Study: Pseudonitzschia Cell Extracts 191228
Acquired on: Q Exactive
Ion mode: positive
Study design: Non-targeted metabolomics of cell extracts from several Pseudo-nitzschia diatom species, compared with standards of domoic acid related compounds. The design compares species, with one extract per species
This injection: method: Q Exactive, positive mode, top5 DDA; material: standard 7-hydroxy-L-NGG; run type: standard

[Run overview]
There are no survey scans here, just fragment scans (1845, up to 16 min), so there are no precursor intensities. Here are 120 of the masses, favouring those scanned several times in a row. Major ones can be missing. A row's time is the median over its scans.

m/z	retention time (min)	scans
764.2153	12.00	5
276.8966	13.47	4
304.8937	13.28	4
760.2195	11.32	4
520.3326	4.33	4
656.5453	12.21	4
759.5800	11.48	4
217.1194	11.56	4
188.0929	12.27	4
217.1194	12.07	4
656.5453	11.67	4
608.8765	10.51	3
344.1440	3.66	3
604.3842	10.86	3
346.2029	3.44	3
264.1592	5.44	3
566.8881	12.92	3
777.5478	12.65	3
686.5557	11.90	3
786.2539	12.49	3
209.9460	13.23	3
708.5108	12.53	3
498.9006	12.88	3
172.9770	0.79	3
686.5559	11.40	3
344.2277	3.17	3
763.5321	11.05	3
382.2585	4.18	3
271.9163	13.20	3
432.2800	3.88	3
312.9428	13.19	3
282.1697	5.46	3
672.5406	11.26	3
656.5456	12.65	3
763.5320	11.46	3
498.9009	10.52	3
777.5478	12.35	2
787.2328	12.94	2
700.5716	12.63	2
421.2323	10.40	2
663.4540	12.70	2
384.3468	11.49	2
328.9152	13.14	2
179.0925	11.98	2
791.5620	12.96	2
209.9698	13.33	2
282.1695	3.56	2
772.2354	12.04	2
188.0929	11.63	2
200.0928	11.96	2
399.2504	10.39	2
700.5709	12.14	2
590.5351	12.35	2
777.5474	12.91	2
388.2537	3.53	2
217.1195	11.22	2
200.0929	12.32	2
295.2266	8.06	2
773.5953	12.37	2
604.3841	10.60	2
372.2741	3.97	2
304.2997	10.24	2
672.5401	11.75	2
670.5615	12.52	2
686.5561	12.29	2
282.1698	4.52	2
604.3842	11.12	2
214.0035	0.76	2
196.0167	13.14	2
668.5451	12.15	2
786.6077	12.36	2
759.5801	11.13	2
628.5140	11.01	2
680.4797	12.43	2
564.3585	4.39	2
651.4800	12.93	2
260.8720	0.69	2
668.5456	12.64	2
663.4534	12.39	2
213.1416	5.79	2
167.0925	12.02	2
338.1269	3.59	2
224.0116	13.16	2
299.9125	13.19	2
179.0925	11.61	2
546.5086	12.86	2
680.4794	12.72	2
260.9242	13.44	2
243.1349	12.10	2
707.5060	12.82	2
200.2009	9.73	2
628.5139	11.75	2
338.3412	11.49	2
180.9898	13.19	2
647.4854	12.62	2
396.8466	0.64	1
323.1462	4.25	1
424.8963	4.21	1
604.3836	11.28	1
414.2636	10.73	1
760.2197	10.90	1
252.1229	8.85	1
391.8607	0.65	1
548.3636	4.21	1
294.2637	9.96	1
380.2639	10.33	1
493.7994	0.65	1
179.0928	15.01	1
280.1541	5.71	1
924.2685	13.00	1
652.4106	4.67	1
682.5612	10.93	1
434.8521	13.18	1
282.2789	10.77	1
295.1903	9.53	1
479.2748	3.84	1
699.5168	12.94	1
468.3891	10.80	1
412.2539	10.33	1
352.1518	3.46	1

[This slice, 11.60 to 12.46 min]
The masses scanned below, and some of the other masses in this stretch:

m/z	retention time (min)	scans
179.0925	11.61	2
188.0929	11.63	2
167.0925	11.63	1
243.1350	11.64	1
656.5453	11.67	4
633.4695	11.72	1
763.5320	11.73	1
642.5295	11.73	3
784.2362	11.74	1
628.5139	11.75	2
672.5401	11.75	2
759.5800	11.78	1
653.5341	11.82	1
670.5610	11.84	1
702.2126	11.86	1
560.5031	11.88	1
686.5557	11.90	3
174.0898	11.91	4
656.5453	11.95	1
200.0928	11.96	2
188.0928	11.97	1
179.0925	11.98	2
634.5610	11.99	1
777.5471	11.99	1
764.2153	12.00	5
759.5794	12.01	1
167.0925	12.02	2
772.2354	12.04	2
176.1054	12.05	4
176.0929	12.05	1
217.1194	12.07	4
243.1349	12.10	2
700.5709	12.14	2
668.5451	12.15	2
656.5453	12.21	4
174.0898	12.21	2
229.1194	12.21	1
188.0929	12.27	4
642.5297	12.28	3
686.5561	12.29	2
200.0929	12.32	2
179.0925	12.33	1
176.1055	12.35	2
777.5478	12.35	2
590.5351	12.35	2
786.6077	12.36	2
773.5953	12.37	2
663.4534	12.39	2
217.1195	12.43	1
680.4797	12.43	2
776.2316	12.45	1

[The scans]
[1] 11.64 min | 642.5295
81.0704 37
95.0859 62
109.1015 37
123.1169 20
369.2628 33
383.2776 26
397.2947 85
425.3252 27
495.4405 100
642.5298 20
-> Ion formula probably C37H72NO7+. Estimated probability 0.83. Class: Glycerolipids.
Assigned peaks:
  642.5298 = C37H72NO7+ precursor
  397.2947 = C23H41O5+
  123.1169 = C9H15+
  109.1015 = C8H13+
  95.0859 = C7H11+
  81.0704 = C6H9+

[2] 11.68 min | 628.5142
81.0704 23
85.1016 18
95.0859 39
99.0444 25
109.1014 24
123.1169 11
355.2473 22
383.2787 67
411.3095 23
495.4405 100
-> The ion is C36H70NO7+.

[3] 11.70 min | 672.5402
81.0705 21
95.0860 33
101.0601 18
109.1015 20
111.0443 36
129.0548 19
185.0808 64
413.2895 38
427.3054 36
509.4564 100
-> Ion formula probably C38H74NO8+. Estimated probability 0.62.
Assigned peaks:
  509.4564 = C32H61O4+
  427.3054 = C24H43O6+
  185.0808 = C9H13O4+
  129.0548 = C6H9O3+
  111.0443 = C6H7O2+
  109.1015 = C8H13+
  101.0601 = C5H9O2+
  95.0860 = C7H11+
  81.0705 = C6H9+

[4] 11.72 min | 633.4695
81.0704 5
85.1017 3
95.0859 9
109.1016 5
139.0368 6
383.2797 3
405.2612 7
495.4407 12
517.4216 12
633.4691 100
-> The ion is C36H66NaO7+. Estimated probability 0.96. Class: Glycerolipids. Another ion of the same compound would help confirm this.
Assigned peaks:
  633.4691 = C36H66NaO7+ precursor
  405.2612 = C22H38NaO5+
  383.2797 = C22H39O5+
  139.0368 = C5H8NaO3+
  109.1016 = C8H13+
  95.0859 = C7H11+
  85.1017 = C6H13+
  81.0704 = C6H9+

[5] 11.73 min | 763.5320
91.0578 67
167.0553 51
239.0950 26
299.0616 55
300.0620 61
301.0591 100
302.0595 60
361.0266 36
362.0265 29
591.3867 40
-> Unknown.

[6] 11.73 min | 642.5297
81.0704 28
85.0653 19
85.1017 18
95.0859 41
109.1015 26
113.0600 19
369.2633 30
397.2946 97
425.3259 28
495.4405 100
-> Ion formula probably C37H72NO7+.

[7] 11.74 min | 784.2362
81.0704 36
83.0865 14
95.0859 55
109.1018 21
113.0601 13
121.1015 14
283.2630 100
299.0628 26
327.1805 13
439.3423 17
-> No annotation.

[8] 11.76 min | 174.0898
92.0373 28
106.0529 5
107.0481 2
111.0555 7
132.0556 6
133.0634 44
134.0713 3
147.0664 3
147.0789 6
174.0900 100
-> Mass differences fit HCN to 147.0789.

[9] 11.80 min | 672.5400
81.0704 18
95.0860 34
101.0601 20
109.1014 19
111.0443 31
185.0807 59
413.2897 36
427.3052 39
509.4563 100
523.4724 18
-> Ion formula probably C38H74NO8+. Estimated probability 0.62.
Assigned peaks:
  523.4724 = C33H63O4+
  509.4563 = C32H61O4+
  427.3052 = C24H43O6+
  413.2897 = C23H41O6+
  185.0807 = C9H13O4+
  111.0443 = C6H7O2+
  109.1014 = C8H13+
  101.0601 = C5H9O2+
  95.0860 = C7H11+
  81.0704 = C6H9+

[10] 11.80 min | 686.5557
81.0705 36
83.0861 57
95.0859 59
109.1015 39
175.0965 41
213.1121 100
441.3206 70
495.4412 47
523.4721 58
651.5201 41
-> Ion formula probably C39H76NO8+.
Assigned peaks:
  651.5201 = C39H71O7+ (loss of H2O + NH3)
  523.4721 = C33H63O4+
  495.4412 = C31H59O4+
  213.1121 = C11H17O4+
  175.0965 = C8H15O4+
  109.1015 = C8H13+
  95.0859 = C7H11+
  83.0861 = C6H11+
  81.0705 = C6H9+

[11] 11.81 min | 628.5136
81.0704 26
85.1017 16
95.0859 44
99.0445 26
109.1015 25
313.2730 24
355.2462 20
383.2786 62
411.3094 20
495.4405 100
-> The ion is C36H70NO7+.

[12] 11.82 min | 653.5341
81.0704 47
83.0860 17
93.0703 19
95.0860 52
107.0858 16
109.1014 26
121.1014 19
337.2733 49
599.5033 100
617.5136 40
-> Ion formula probably C39H73O7+.
Assigned peaks:
  599.5033 = C39H67O4+ (loss of 3 H2O)
  121.1014 = C9H13+
  109.1014 = C8H13+
  107.0858 = C8H11+
  95.0860 = C7H11+
  93.0703 = C7H9+
  83.0860 = C6H11+
  81.0704 = C6H9+

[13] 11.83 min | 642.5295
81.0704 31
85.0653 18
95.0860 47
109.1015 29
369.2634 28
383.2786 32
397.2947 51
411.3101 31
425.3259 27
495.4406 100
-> Ion formula probably C37H72NO7+. Estimated probability 0.83. Class: Glycerolipids.
Assigned peaks:
  397.2947 = C23H41O5+
  109.1015 = C8H13+
  95.0860 = C7H11+
  85.0653 = C5H9O+
  81.0704 = C6H9+

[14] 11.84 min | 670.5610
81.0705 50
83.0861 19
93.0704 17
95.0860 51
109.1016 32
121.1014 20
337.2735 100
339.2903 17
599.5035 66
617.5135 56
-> The ion is C39H76NO7+. Estimated probability 0.96.
Assigned peaks:
  599.5035 = C39H67O4+
  339.2903 = C21H39O3+
  121.1014 = C9H13+
  109.1016 = C8H13+
  95.0860 = C7H11+
  93.0704 = C7H9+
  83.0861 = C6H11+
  81.0705 = C6H9+

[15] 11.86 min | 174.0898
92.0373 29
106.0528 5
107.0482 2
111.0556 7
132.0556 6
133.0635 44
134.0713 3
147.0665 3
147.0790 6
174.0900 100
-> Mass differences fit HCN to 147.0790.

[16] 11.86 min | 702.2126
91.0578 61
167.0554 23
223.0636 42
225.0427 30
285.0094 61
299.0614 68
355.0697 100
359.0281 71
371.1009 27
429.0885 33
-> Likely siloxane background ion. Estimated probability 0.95.

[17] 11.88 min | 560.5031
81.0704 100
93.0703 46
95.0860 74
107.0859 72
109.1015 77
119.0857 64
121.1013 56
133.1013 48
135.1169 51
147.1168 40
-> Ion formula probably C36H66NO3+. Estimated probability 0.74.
Assigned peaks:
  147.1168 = C11H15+
  135.1169 = C10H15+
  133.1013 = C10H13+
  121.1013 = C9H13+
  119.0857 = C9H11+
  109.1015 = C8H13+
  107.0859 = C8H11+
  95.0860 = C7H11+
  93.0703 = C7H9+
  81.0704 = C6H9+

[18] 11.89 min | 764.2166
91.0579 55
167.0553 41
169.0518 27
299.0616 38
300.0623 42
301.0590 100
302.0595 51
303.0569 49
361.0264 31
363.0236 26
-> Unassigned.

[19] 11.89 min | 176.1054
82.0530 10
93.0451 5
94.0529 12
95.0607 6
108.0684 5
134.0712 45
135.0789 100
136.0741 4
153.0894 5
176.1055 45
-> Not annotated.

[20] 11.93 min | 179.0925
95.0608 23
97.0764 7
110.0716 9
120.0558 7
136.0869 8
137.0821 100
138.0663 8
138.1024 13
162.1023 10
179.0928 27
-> Ion C8H11N4O+, likely [M+H]+ of C8H10N4O; structure open. Estimated probability 0.82.
Assigned peaks:
  179.0928 = C8H11N4O+ precursor
  138.0663 = C6H8N3O+ (loss of C2H3N)
  137.0821 = C6H9N4+ (loss of C2H2O)
  136.0869 = C7H10N3+ (loss of HNCO)
  120.0558 = C6H6N3+ (loss of C2H5NO)
  110.0716 = C5H8N3+ (loss of C3H3NO)
  97.0764 = C5H9N2+ (loss of C3H2N2O)
  95.0608 = C5H7N2+ (loss of C3H4N2O)

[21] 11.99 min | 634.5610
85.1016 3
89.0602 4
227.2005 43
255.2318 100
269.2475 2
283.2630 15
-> Ion formula probably C36H76NO7+. Estimated probability 0.66.
Assigned peaks:
  283.2630 = C18H35O2+
  255.2318 = C16H31O2+
  227.2005 = C14H27O2+

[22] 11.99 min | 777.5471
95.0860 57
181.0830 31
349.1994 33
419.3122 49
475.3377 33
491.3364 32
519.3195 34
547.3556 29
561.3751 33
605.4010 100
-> Ion formula probably C43H78NaO10+.

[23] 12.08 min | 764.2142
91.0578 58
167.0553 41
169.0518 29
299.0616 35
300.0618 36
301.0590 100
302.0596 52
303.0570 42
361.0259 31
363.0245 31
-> No confident match or formula.

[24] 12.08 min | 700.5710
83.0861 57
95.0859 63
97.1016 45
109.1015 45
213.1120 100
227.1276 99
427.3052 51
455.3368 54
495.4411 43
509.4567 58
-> Ion formula probably C40H78NO8+.
Assigned peaks:
  509.4567 = C32H61O4+
  495.4411 = C31H59O4+
  455.3368 = C26H47O6+
  427.3052 = C24H43O6+
  227.1276 = C12H19O4+
  213.1120 = C11H17O4+
  109.1015 = C8H13+
  97.1016 = C7H13+
  95.0859 = C7H11+
  83.0861 = C6H11+

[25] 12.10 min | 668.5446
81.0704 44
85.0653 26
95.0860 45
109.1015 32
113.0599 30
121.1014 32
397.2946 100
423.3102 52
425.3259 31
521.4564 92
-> Ion formula probably C39H74NO7+. Estimated probability 0.85. Class: Glycerolipids.
Assigned peaks:
  521.4564 = C33H61O4+
  121.1014 = C9H13+
  113.0599 = C6H9O2+
  109.1015 = C8H13+
  95.0860 = C7H11+
  85.0653 = C5H9O+
  81.0704 = C6H9+

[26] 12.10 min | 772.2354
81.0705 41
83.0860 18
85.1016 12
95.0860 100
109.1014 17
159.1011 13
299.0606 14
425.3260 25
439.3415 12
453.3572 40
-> No confident match or formula.

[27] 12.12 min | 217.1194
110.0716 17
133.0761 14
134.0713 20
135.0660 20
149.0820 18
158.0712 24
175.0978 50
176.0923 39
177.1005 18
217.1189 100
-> Ion formula probably C10H13N6+. Estimated probability 0.81.
Assigned peaks:
  217.1189 = C10H13N6+ precursor
  177.1005 = C8H11N5+•
  175.0978 = C9H11N4+ (loss of CH2N2)
  158.0712 = C9H8N3+ (loss of CH5N3)
  149.0820 = C7H9N4+ (loss of C3H4N2)
  135.0660 = C6H7N4+ (loss of C4H6N2)
  134.0713 = C7H8N3+ (loss of C3H5N3)
  133.0761 = C8H9N2+ (loss of C2H4N4)
  110.0716 = C5H8N3+

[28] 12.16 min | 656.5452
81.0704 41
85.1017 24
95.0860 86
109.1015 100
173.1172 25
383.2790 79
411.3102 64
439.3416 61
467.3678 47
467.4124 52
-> Ion formula probably C38H74NO7+.
Assigned peaks:
  173.1172 = C9H17O3+
  109.1015 = C8H13+
  95.0860 = C7H11+
  85.1017 = C6H13+
  81.0704 = C6H9+

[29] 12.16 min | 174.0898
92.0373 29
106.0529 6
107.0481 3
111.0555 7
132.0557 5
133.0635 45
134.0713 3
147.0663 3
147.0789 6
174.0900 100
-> Mass differences fit HCN to 147.0789.

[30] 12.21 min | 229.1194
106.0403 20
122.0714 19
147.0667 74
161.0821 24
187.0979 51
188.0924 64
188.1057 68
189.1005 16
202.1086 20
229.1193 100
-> Ion formula probably C11H13N6+. Estimated probability 0.57.
Assigned peaks:
  229.1193 = C11H13N6+ precursor
  202.1086 = C10H12N5+ (loss of HCN)
  188.1057 = C10H12N4+•
  187.0979 = C10H11N4+ (loss of CH2N2)
  161.0821 = C8H9N4+ (loss of C3H4N2)
  147.0667 = C7H7N4+ (loss of C4H6N2)
  122.0714 = C6H8N3+
  106.0403 = C5H4N3+

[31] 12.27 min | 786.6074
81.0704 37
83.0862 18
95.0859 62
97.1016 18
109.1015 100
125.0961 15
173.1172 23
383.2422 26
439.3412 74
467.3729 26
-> No confident match or formula.

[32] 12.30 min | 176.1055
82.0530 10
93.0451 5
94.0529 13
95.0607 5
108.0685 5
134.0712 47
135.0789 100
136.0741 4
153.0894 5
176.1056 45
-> Not annotated.

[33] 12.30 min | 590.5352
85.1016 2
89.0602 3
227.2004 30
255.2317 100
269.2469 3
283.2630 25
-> Ion C34H72NO6+, likely [M+NH4]+ of C34H68O6; structure open. Estimated probability 0.75. Class: Fatty Acyls.
Ranked candidates for C34H68O6 [M+NH4]+:
  0.09 CCCCCCCCCCCCCC(=O)OCCOCCOCCOCCOCCCCCCCCCCCC (in silico)
  0.03 dodecyl 4-[2-[2-(2-dodecoxyethoxy)ethoxy]ethoxy]butanoate, CCCCCCCCCCCCOCCOCCOCCOCCCC(=O)OCCCCCCCCCCCC
  0.88 other
Assigned peaks:
  283.2630 = C18H35O2+
  255.2317 = C16H31O2+
  227.2004 = C14H27O2+

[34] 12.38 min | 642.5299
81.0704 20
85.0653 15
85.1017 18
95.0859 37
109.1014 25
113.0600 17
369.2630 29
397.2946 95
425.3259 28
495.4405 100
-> Ion formula probably C37H72NO7+.

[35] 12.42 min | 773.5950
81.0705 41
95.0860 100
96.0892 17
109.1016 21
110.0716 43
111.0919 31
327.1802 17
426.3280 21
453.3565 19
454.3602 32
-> Unassigned.

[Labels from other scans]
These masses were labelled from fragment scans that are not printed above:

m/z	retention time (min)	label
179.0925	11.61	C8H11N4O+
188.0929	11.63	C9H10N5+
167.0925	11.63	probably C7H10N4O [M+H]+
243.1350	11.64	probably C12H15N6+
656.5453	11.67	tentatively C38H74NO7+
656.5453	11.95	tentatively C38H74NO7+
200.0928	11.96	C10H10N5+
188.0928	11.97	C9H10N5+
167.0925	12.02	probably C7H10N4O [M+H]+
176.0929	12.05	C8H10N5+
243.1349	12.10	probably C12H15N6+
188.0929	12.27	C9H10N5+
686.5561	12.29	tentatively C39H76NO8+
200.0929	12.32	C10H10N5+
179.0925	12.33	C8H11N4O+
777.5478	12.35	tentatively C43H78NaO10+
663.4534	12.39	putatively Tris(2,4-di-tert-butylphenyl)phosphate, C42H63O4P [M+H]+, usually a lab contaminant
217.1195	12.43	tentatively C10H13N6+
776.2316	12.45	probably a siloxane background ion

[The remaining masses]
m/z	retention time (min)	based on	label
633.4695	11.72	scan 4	probably C36H66NaO7+
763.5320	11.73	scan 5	unassigned
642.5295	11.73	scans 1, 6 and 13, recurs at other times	tentatively C37H72NO7+ (perhaps background, or a peak's tail)
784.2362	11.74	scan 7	unassigned
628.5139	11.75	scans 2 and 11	probably C36H70NO7+
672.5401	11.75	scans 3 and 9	tentatively C38H74NO8+
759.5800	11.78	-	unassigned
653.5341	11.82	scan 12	tentatively C39H73O7+
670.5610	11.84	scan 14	C39H76NO7+
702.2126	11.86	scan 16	probably a siloxane background ion
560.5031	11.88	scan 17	tentatively C36H66NO3+
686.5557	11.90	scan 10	tentatively C39H76NO8+
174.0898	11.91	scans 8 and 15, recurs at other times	unassigned (perhaps background, or a peak's tail)
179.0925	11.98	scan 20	probably C8H10N4O [M+H]+
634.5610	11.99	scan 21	tentatively C36H76NO7+
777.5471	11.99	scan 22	tentatively C43H78NaO10+
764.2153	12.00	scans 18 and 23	unassigned
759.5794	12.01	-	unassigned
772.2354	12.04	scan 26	unassigned
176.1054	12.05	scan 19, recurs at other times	unassigned (perhaps background, or a peak's tail)
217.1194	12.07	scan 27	tentatively C10H13N6+
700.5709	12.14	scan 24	tentatively C40H78NO8+
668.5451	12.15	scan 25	tentatively C39H74NO7+
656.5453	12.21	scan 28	tentatively C38H74NO7+
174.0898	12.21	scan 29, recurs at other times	unassigned (perhaps background, or a peak's tail)
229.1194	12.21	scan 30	tentatively C11H13N6+
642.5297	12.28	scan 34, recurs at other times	tentatively C37H72NO7+ (perhaps background, or a peak's tail)
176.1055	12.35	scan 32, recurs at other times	unassigned (perhaps background, or a peak's tail)
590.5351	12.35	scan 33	probably C34H68O6 [M+NH4]+
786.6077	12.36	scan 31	unassigned
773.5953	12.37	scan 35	unassigned
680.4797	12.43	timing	probably [M+NH4]+ of the molecule that gives 663.4534 (putatively Tris(2,4-di-tert-butylphenyl)phosphate), usually a lab contaminant

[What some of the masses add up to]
- At 12.39 min, 2 masses probably come from one molecule, putatively Tris(2,4-di-tert-butylphenyl)phosphate (C42H63O4P), usually a lab contaminant: 663.4534 [M+H]+ and 680.4797 [M+NH4]+.